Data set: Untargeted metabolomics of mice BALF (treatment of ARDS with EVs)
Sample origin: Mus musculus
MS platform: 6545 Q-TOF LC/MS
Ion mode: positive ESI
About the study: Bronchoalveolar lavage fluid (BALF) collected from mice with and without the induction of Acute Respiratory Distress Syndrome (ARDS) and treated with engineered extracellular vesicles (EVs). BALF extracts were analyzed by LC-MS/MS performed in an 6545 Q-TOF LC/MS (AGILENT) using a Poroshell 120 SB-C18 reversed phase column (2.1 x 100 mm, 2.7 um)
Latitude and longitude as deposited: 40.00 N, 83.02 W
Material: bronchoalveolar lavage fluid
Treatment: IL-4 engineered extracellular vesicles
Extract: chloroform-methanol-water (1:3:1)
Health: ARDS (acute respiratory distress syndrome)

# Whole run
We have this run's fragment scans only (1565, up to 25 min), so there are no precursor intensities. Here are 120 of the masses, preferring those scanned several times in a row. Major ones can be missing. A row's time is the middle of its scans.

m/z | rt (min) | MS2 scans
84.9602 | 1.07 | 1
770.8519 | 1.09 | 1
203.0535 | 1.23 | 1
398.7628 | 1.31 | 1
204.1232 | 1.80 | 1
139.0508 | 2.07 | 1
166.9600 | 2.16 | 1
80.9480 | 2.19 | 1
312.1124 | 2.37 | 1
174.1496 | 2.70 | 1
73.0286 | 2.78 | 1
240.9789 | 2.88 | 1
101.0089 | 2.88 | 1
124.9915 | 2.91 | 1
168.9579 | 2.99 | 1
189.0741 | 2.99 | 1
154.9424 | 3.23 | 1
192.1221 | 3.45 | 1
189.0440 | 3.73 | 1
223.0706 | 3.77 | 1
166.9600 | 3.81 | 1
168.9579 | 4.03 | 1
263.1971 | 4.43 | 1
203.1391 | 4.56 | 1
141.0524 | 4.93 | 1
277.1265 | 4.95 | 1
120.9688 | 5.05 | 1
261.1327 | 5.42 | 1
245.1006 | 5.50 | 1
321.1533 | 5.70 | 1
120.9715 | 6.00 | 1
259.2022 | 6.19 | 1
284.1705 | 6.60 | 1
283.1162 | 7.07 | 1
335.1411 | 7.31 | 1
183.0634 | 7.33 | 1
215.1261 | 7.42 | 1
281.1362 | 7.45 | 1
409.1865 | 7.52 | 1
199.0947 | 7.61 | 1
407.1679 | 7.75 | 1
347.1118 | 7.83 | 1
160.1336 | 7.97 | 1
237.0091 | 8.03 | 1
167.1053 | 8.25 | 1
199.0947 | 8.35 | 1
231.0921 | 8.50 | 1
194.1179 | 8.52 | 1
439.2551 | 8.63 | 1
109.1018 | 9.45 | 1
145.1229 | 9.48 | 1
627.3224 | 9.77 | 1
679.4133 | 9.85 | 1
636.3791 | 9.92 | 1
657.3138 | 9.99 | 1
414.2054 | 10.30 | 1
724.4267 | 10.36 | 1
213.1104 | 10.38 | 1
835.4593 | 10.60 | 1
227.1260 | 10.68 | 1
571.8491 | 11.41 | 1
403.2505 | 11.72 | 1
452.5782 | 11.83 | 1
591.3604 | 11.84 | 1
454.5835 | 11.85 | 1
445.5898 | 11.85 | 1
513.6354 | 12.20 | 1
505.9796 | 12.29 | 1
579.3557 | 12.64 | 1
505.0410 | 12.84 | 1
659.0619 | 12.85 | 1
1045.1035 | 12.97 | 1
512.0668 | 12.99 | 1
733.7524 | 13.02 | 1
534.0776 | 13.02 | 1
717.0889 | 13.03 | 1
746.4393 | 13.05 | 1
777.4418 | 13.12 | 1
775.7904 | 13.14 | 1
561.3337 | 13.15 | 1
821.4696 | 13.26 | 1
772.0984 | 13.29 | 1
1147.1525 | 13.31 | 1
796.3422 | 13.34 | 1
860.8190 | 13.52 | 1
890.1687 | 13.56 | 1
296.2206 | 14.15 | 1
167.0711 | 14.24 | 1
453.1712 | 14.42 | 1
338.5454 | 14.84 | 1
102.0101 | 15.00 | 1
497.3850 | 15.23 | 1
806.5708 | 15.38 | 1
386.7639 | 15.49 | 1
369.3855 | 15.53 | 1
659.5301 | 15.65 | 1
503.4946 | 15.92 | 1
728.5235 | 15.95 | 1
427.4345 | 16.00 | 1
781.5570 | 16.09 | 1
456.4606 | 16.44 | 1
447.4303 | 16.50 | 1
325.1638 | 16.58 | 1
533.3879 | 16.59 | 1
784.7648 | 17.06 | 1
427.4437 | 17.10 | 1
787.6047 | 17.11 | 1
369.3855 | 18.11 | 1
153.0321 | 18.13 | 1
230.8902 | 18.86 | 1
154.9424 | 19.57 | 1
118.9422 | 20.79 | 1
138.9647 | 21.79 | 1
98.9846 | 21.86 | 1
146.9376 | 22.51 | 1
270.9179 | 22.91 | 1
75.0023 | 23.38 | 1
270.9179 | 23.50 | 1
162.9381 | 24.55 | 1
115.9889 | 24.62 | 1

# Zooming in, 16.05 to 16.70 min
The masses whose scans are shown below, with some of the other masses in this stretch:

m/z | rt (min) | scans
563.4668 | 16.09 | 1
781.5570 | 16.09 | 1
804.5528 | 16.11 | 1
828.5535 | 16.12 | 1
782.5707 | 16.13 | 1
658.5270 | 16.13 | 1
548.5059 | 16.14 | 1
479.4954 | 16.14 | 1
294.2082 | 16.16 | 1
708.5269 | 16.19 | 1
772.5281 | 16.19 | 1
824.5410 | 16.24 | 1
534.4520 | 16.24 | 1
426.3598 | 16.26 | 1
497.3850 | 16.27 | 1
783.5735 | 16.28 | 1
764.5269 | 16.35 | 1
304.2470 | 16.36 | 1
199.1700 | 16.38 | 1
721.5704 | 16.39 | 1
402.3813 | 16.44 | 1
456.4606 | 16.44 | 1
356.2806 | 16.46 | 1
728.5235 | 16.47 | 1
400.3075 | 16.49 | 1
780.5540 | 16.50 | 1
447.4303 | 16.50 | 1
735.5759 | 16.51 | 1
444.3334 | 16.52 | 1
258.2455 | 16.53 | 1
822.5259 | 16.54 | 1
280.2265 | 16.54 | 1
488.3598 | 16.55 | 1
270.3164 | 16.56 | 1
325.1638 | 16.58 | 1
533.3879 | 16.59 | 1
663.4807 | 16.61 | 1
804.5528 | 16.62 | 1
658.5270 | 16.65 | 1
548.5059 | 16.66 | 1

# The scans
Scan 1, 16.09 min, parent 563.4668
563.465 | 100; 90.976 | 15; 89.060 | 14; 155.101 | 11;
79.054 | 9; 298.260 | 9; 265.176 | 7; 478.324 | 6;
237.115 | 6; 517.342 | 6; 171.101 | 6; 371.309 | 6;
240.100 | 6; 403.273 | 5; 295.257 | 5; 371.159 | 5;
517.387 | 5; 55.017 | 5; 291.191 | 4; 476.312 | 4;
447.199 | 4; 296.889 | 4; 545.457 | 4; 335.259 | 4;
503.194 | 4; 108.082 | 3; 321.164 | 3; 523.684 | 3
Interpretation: Losses from the precursor: H2O to 545.457.

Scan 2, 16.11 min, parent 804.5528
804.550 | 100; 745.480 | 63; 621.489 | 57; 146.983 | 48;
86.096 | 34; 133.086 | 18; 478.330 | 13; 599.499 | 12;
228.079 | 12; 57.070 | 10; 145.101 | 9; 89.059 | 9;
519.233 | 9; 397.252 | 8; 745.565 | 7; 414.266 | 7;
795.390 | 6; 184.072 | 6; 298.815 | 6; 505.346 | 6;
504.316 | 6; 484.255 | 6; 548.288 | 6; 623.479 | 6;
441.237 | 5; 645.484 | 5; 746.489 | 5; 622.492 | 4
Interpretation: Likely formula C44H80NO8P ([M+Na]+, ion C44H80NNaO8P+).
Peak assignments:
  57.070 C4H9+
  86.096 C5H12N+
  145.101 C11H13+
  414.266 C25H36NO4+
  505.346 C30H50O4P+
  745.480 C41H71NaO8P+ loss of C3H9N
  804.550 precursor

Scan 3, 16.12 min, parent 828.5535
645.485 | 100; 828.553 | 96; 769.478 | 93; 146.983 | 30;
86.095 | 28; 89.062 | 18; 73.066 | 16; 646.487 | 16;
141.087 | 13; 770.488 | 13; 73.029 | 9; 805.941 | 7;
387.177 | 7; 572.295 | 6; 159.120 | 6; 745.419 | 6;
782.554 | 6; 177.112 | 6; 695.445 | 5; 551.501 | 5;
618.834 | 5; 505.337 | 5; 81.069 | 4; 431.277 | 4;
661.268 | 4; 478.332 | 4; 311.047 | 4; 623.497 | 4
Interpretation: Likely formula C46H80NO8P ([M+Na]+, ion C46H80NNaO8P+). Likely class: Glycerophospholipids.
Peak assignments:
  73.029 C3H5O2+
  73.066 C4H9O+
  146.983 C2H5NaO4P+
  551.501 C33H68NaO4+
  769.478 C43H71NaO8P+ loss of C3H9N
  770.488 C43H72NaO8P+•
  828.553 precursor

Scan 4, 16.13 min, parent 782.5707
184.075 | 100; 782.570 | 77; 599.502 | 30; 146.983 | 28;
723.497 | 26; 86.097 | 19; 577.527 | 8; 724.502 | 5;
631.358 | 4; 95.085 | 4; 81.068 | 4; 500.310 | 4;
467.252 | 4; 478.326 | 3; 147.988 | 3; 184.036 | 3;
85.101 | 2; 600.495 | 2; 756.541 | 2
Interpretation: Comes out with scan 2, and the two masses fit one molecule, C44H80NO8P, as [M+Na]+ there and [M+H]+ here. Without that clue: Composition C42H82NNaO8P+; not identified further.
Peak assignments:
  86.097 C5H12N+
  95.085 C7H11+
  146.983 C2H5NaO4P+
  723.497 C39H73NaO8P+ loss of C3H9N
  782.570 precursor

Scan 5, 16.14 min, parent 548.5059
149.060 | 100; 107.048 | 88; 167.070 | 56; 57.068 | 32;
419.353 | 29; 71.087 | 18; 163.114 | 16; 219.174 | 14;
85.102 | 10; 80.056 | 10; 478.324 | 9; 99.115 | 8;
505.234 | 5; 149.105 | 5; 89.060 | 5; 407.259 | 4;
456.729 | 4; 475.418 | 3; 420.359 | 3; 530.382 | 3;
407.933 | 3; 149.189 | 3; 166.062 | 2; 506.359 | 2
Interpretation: Tentatively Irganox 1076, CCCCCCCCCCCCCCCCCCOC(=O)CCc1cc(C(C)(C)C)c(O)c(C(C)(C)C)c1 or a related isomer (C35H62O3, [M+NH4]+).
Peak assignments:
  71.087 C5H11+
  85.102 C6H13+
  149.060 C9H9O2+
  167.070 C9H11O3+
  219.174 C15H23O+
  419.353 C27H47O3+ loss of C8H19N

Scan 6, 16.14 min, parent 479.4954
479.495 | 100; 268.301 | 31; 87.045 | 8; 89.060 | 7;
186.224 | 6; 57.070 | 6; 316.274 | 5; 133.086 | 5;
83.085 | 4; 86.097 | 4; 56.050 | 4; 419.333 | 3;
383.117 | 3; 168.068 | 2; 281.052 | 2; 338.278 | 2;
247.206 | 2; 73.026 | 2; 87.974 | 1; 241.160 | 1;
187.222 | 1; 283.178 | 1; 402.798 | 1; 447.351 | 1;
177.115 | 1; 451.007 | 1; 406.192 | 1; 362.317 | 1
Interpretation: Unknown.

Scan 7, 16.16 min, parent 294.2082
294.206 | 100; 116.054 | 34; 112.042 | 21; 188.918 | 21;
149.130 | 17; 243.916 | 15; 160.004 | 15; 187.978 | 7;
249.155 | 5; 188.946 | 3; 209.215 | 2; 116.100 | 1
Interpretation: Tentative composition C17H28NO3+. A better scan would help confirm this.

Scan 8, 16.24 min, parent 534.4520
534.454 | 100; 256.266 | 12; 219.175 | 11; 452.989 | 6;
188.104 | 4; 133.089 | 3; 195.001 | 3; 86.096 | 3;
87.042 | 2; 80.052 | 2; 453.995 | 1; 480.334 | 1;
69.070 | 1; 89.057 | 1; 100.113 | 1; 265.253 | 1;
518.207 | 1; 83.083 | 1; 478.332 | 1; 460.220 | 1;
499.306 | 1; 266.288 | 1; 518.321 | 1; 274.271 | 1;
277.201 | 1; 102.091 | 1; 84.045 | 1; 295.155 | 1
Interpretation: No annotation.

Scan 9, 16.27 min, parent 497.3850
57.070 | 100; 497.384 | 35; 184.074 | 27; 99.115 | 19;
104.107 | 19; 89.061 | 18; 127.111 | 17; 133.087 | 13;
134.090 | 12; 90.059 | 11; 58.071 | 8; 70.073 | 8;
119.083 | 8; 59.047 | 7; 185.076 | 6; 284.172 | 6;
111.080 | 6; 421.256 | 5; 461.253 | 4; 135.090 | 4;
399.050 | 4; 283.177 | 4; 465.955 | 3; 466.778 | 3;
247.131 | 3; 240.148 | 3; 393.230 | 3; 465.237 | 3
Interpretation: Not annotated.

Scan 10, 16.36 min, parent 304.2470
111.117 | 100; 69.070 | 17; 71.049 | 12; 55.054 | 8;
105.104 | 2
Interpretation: Likely 2,2,4-Trimethyl-1,3-pentadienol diisobutyrate, CC(C)C(=O)OCC(C)(C)C(OC(=O)C(C)C)C(C)C (C16H30O4, [M+NH4]+).
Chance of each structure for C16H30O4 [M+NH4]+:
  2,2,4-Trimethyl-1,3-pentadienol diisobutyrate, CC(C)C(=O)OCC(C)(C)C(OC(=O)C(C)C)C(C)C: 0.86
  (3-butanoyloxy-2,2,4-trimethylpentyl) butanoate, CCCC(=O)OCC(C)(C)C(OC(=O)CCC)C(C)C: 0.04
  not listed: 0.10
Peak assignments:
  55.054 C4H7+
  69.070 C5H9+
  71.049 C4H7O+
  111.117 C8H15+ loss of C8H19NO4

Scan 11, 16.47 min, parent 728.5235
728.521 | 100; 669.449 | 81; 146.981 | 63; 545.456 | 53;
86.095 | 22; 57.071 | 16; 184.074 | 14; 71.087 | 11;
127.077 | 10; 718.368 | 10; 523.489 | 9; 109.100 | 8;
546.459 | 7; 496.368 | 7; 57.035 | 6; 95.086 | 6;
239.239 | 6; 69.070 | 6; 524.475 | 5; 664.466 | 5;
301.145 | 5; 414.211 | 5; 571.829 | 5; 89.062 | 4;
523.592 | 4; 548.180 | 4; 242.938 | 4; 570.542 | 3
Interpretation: Tentative composition C38H76NNaO8P+.
Peak assignments:
  57.071 C4H9+
  69.070 C5H9+
  95.086 C7H11+
  146.981 C2H5NaO4P+
  301.145 C18H21O4+
  669.449 C35H67NaO8P+ loss of C3H9N
  728.521 precursor

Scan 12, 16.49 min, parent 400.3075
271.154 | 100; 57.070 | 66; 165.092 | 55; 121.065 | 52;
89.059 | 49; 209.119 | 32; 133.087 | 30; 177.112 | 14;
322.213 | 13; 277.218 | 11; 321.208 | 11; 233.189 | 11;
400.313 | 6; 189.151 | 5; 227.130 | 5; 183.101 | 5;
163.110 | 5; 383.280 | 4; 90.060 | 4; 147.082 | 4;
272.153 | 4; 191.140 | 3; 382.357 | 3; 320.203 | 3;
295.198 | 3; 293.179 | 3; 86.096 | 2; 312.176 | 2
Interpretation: Likely Triton X-45(n=4), CC(C)(C)CC(C)(C)c1ccc(OCCOCCOCCOCCO)cc1 (C22H38O5, [M+NH4]+).
Chance of each structure for C22H38O5 [M+NH4]+:
  Triton X-45(n=4), CC(C)(C)CC(C)(C)c1ccc(OCCOCCOCCOCCO)cc1: 0.78
  not listed: 0.22
Peak assignments:
  57.070 C4H9+
  121.065 C8H9O+
  165.092 C10H13O2+
  183.101 C10H15O3+
  271.154 C14H23O5+ loss of C8H19N
  322.213 C19H30O4+•
  383.280 C22H39O5+ loss of NH3

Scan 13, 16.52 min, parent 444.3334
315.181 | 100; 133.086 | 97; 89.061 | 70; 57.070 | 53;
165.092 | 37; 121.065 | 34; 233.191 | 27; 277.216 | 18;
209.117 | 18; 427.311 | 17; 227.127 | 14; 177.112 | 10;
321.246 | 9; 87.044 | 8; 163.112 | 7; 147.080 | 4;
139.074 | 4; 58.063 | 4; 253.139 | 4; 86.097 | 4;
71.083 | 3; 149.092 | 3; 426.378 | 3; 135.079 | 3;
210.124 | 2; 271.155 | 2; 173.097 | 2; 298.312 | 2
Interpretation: Likely CC(C)(C)CC(C)(C)c1ccc(OCCOCCOCCOCCOCCO)cc1 (C24H42O6, [M+NH4]+).
Chance of each structure for C24H42O6 [M+NH4]+:
  CC(C)(C)CC(C)(C)c1ccc(OCCOCCOCCOCCOCCO)cc1: 0.77
  not listed: 0.23
Peak assignments:
  57.070 C4H9+
  87.044 C4H7O2+
  121.065 C8H9O+
  163.112 C11H15O+
  165.092 C10H13O2+
  209.117 C12H17O3+
  233.191 C16H25O+
  315.181 C16H27O6+ loss of C8H19N

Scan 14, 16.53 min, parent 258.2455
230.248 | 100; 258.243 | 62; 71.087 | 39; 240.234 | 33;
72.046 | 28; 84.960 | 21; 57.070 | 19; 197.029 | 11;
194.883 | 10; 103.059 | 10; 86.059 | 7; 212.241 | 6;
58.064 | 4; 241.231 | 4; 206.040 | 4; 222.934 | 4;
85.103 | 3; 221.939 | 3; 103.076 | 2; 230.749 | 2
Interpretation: Losses from the precursor: H2O to 240.234.

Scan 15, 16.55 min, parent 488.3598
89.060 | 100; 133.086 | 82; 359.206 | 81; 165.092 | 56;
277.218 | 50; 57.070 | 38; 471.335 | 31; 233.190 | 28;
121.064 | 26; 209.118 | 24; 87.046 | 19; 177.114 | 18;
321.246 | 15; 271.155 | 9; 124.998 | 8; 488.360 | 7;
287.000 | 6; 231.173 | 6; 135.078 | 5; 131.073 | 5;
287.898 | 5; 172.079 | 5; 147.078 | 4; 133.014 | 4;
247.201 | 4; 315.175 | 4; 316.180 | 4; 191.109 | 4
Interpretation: Likely CC(C)(C)CC(C)(C)c1ccc(OCCOCCOCCOCCOCCOCCO)cc1 (C26H46O7, [M+NH4]+).
Chance of each structure for C26H46O7 [M+NH4]+:
  CC(C)(C)CC(C)(C)c1ccc(OCCOCCOCCOCCOCCOCCO)cc1: 0.78
  not listed: 0.22
Peak assignments:
  57.070 C4H9+
  133.014 C4H5O5+
  165.092 C10H13O2+
  209.118 C12H17O3+
  233.190 C16H25O+
  271.155 C14H23O5+
  359.206 C18H31O7+ loss of C8H19N
  471.335 C26H47O7+ loss of NH3
  488.360 precursor

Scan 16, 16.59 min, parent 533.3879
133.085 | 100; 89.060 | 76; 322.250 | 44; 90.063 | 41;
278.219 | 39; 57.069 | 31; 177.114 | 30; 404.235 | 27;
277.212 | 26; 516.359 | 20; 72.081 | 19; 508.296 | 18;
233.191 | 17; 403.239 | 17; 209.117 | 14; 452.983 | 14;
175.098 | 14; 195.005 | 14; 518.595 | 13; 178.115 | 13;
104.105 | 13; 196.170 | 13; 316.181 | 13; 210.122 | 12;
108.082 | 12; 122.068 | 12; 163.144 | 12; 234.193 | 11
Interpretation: Losses from the precursor: NH3 to 516.359.

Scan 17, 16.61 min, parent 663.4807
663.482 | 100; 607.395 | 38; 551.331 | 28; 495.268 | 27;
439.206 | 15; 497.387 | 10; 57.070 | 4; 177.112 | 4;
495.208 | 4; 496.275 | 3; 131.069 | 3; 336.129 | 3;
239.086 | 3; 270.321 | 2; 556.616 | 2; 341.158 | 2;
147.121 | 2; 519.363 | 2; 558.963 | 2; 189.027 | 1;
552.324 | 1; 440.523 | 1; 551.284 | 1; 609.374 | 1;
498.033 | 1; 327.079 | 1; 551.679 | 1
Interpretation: Tentative composition C37H68NaO8+. Another ion of the same compound would help confirm this.

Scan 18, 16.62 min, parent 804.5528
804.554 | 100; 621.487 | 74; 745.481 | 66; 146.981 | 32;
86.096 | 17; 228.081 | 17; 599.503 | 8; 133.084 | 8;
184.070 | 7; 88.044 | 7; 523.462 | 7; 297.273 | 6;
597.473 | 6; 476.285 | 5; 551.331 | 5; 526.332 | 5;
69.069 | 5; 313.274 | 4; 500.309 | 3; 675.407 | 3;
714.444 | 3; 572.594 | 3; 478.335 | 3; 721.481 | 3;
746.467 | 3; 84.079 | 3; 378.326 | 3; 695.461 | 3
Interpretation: Likely formula C44H80NO8P ([M+Na]+, ion C44H80NNaO8P+). Likely class: Glycerophospholipids.
Peak assignments:
  69.069 C5H9+
  86.096 C5H12N+
  228.081 C17H10N+
  313.274 C19H37O3+
  526.332 C28H49NO6P+
  745.481 C41H71NaO8P+ loss of C3H9N
  804.554 precursor

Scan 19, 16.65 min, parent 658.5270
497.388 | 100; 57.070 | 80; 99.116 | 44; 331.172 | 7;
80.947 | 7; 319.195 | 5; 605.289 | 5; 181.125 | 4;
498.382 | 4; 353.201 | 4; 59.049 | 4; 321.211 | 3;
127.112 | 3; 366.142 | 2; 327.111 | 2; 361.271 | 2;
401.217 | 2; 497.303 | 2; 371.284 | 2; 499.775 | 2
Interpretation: Tentatively CCCCC(CC)C(=O)OCC(COC(=O)C(CC)CCCC)(COC(=O)C(CC)CCCC)COC(=O)C(CC)CCCC or a related isomer (C37H68O8, [M+NH4]+).
Chance of each structure for C37H68O8 [M+NH4]+:
  CCCCC(CC)C(=O)OCC(COC(=O)C(CC)CCCC)(COC(=O)C(CC)CCCC)COC(=O)C(CC)CCCC: 0.25
  CCCC(CCC)C(=O)OCC(COC(=O)C(CCC)CCC)(COC(=O)C(CCC)CCC)COC(=O)C(CCC)CCC: 0.13
  CC(C)C(C(=O)OCC(COC(=O)C(C(C)C)C(C)C)(COC(=O)C(C(C)C)C(C)C)COC(=O)C(C(C)C)C(C)C)C(C)C: 0.05
  [3-octanoyloxy-2,2-bis(octanoyloxymethyl)propyl] octanoate, CCCCCCCC(=O)OCC(COC(=O)CCCCCCC)(COC(=O)CCCCCCC)COC(=O)CCCCCCC: 0.04
  not listed: 0.53
Peak assignments:
  57.070 C4H9+
  99.116 C7H15+
  497.388 C29H53O6+ loss of C8H19NO2

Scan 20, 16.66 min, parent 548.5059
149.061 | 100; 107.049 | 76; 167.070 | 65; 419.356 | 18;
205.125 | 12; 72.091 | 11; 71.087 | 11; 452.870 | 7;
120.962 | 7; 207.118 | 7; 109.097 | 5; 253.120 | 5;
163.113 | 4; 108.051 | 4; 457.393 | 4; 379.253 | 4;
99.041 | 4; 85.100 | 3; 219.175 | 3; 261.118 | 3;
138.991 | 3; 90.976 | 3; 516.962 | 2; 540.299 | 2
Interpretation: Tentatively Irganox 1076, CCCCCCCCCCCCCCCCCCOC(=O)CCc1cc(C(C)(C)C)c(O)c(C(C)(C)C)c1 or a related isomer (C35H62O3, [M+NH4]+).
Peak assignments:
  107.049 C7H7O+
  149.061 C9H9O2+
  163.113 C11H15O+
  167.070 C9H11O3+

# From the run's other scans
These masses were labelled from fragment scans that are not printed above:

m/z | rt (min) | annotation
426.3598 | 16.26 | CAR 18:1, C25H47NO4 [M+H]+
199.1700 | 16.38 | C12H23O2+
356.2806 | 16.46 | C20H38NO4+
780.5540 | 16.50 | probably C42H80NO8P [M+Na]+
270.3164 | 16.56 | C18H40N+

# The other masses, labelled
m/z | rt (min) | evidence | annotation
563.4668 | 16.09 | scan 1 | unknown
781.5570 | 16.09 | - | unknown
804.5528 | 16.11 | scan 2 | probably C44H80NO8P [M+Na]+
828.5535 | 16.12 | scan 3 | probably C46H80NO8P [M+Na]+
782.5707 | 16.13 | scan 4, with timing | C42H82NNaO8P+, though it may just be [M+H]+ of the molecule that gives 804.5528 (C44H80NO8P)
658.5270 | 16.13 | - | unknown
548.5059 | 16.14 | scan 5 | tentatively Irganox 1076 or an isomer, C35H62O3 [M+NH4]+, usually a lab contaminant
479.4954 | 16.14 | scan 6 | unknown
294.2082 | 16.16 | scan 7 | tentatively C17H28NO3+
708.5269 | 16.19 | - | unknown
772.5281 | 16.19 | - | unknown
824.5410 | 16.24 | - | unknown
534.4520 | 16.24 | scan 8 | unknown
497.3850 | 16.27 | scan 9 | unknown
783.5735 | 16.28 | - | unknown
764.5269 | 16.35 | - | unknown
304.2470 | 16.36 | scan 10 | likely 2,2,4-Trimethyl-1,3-pentadienol diisobutyrate, C16H30O4 [M+NH4]+, usually a lab contaminant
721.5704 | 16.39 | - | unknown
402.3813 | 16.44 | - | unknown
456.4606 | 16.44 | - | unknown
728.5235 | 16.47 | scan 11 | tentatively C38H76NNaO8P+
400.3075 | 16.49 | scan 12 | likely Triton X-45(n=4), C22H38O5 [M+NH4]+, usually a lab contaminant
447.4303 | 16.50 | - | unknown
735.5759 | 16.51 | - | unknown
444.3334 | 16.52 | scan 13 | likely CC(C)(C)CC(C)(C)c1ccc(OCCOCCOCCOCCOCCO)cc1, C24H42O6 [M+NH4]+, usually a lab contaminant
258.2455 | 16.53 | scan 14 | unknown
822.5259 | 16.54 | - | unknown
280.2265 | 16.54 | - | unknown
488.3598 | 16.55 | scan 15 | likely CC(C)(C)CC(C)(C)c1ccc(OCCOCCOCCOCCOCCOCCO)cc1, C26H46O7 [M+NH4]+, usually a lab contaminant
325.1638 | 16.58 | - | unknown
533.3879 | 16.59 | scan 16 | unknown
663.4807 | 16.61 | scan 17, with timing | probably [M+Na]+ of the molecule that gives 658.5270 (C37H68O8), usually a lab contaminant
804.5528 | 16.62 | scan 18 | probably C44H80NO8P [M+Na]+
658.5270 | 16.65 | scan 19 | tentatively CCCCC(CC)C(=O)OCC(COC(=O)C(CC)CCCC)(COC(=O)C(CC)CCCC)COC(=O)C(CC)CCCC or an isomer, C37H68O8 [M+NH4]+, usually a lab contaminant
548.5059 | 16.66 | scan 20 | tentatively Irganox 1076 or an isomer, C35H62O3 [M+NH4]+, usually a lab contaminant

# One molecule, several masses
- At 16.65 min, 2 masses probably come from one molecule, tentatively CCCCC(CC)C(=O)OCC(COC(=O)C(CC)CCCC)(COC(=O)C(CC)CCCC)COC(=O)C(CC)CCCC or an isomer (C37H68O8), usually a lab contaminant: 658.5270 [M+NH4]+ and 663.4807 [M+Na]+.